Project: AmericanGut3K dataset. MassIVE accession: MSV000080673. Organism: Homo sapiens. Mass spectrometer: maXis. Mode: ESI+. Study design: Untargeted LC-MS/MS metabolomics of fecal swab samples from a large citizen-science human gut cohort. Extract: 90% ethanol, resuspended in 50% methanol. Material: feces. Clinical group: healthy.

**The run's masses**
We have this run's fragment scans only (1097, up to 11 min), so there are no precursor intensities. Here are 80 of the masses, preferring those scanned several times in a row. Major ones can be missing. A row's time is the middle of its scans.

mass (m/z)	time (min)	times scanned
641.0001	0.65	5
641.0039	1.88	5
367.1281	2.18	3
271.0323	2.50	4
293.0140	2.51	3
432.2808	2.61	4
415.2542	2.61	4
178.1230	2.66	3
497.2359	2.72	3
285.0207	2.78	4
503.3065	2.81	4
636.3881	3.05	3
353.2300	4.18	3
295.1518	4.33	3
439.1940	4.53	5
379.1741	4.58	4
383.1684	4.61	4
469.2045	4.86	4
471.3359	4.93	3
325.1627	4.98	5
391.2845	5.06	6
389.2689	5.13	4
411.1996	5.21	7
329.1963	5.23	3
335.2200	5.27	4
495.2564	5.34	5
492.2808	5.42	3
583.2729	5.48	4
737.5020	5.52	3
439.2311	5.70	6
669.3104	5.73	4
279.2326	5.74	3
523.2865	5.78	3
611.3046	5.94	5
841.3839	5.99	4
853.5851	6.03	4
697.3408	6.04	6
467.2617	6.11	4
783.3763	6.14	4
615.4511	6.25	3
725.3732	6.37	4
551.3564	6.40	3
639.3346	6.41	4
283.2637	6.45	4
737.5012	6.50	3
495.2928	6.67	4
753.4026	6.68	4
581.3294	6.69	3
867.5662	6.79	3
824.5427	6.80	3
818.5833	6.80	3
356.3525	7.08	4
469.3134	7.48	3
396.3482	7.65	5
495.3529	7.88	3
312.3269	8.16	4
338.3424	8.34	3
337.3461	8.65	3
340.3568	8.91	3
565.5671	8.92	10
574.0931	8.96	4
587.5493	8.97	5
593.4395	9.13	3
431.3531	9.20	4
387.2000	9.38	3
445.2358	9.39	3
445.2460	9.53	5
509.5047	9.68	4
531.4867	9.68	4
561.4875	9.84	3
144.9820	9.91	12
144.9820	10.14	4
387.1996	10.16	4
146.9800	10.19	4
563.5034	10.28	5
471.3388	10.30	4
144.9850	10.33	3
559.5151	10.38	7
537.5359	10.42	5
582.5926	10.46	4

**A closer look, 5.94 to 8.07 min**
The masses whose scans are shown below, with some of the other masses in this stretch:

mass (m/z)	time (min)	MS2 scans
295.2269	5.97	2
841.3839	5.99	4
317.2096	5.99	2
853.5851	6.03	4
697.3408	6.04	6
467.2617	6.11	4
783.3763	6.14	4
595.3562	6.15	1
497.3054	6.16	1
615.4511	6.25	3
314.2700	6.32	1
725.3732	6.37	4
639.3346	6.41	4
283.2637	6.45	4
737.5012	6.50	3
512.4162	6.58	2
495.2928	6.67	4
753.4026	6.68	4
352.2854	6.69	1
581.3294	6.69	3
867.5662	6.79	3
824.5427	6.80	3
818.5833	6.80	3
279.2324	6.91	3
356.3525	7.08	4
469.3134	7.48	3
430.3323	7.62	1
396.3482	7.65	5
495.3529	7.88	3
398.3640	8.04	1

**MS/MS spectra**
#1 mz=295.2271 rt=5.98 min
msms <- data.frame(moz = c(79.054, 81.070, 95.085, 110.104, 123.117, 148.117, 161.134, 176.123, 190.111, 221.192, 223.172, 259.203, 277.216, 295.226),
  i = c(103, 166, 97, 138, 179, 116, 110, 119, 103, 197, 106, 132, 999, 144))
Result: The ion is C18H31O3+.
Assigned peaks:
- 295.226 C18H31O3+ precursor
- 277.216 C18H29O2+
- 259.203 C18H27O+
- 123.117 C9H15+
- 95.085 C7H11+
- 81.070 C6H9+
- 79.054 C6H7+

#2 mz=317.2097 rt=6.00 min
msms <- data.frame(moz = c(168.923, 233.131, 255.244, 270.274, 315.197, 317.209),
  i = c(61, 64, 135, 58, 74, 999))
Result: Ion formula probably C20H29O3+. This scan alone may not settle the call.

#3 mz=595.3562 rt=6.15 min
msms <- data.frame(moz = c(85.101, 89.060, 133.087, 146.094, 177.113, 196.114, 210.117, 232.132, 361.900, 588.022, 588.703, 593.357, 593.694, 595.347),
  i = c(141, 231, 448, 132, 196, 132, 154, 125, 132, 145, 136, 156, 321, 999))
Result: By mass alone: 133.087 C6H13O3+, 89.060 C4H9O2+, 85.101 C6H13+.

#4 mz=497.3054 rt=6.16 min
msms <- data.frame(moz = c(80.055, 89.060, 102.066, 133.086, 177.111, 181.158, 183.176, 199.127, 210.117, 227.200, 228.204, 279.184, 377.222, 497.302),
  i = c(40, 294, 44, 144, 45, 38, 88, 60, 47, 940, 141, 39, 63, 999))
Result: By mass alone: 133.086 C6H13O3+, 89.060 C4H9O2+.

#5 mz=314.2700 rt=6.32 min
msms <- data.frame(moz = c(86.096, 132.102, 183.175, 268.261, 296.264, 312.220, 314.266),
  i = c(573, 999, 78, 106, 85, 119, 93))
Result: Likely formula C18H35NO3 ([M+H]+, ion C18H36NO3+). Likely class: Carboxylic acids and derivatives.
Assigned peaks:
- 314.266 C18H36NO3+ precursor
- 268.261 C17H34NO+
- 183.175 C12H23O+
- 132.102 C6H14NO2+
- 86.096 C5H12N+

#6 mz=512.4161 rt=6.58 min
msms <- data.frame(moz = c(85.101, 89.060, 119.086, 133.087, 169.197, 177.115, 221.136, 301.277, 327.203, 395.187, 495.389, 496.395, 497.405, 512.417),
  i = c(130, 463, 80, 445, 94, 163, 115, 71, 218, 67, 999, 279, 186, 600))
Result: The ion is C26H58NO8+. Likely class: Organooxygen compounds.
Assigned peaks:
- 512.417 C26H58NO8+ precursor
- 495.389 C26H55O8+
- 327.203 C14H31O8+
- 221.136 C10H21O5+
- 177.115 C11H15NO+•
- 119.086 C9H11+
- 89.060 C4H9O2+
- 85.101 C6H13+

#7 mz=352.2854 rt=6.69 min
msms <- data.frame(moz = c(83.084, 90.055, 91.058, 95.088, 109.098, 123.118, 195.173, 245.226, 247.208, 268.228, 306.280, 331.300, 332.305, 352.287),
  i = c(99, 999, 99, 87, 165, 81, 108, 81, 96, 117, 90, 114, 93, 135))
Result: Likely the lipid FA 18:2 amide of alanine (C21H37NO3, [M+H]+).
Assigned peaks:
- 352.287 C21H38NO3+ precursor
- 306.280 C20H36NO+
- 245.226 C18H29+
- 90.055 C3H8NO2+

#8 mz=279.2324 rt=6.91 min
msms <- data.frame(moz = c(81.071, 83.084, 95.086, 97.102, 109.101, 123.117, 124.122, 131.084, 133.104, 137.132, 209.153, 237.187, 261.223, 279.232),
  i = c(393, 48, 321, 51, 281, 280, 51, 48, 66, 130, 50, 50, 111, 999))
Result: The ion is C18H31O2+. Likely class: Fatty Acyls.
Assigned peaks:
- 279.232 C18H31O2+ precursor
- 209.153 C13H21O2+
- 137.132 C10H17+
- 131.084 C10H11+
- 123.117 C9H15+
- 109.101 C8H13+
- 95.086 C7H11+
- 83.084 C6H11+
- 81.071 C6H9+

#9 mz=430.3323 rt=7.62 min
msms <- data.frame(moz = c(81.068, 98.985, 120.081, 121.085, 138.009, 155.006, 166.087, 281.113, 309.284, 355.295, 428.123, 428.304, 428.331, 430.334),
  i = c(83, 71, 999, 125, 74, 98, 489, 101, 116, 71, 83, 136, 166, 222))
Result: The ion is C27H44NO3+.
Assigned peaks:
- 166.087 C9H12NO2+
- 120.081 C8H10N+

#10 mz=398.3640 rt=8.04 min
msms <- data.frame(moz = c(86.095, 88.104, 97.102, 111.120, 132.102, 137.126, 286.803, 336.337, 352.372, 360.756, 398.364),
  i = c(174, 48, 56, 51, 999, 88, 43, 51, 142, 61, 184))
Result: Likely formula C24H47NO3 ([M+H]+, ion C24H48NO3+). Likely class: Carboxylic acids and derivatives.
Assigned peaks:
- 398.364 C24H48NO3+ precursor
- 132.102 C6H14NO2+
- 97.102 C7H13+
- 86.095 C5H12N+

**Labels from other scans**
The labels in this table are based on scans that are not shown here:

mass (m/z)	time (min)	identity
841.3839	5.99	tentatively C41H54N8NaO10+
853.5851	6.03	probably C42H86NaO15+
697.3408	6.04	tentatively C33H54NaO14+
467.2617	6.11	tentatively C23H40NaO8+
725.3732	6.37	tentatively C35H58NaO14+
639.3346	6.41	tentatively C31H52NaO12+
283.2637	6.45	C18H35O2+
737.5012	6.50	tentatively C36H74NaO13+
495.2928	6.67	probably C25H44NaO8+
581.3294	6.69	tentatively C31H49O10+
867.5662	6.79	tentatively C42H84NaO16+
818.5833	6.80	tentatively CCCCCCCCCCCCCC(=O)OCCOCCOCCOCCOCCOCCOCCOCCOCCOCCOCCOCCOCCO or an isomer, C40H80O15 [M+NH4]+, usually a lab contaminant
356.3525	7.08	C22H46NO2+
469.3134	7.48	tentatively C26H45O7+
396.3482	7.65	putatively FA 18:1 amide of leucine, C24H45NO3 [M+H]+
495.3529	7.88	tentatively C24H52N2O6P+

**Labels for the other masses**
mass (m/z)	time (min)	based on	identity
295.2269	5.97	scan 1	C18H31O3+
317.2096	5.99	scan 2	tentatively C20H29O3+
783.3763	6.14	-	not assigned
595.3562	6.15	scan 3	not assigned
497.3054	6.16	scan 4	not assigned
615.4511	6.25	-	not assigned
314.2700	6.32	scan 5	probably C18H35NO3 [M+H]+
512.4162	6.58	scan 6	C26H58NO8+, in a PEG-type series, so probably a contaminant
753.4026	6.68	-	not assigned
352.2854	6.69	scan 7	likely FA 18:2 amide of alanine, C21H37NO3 [M+H]+
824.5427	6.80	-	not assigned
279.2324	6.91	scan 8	C18H31O2+
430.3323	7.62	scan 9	C27H44NO3+
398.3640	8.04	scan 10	probably C24H47NO3 [M+H]+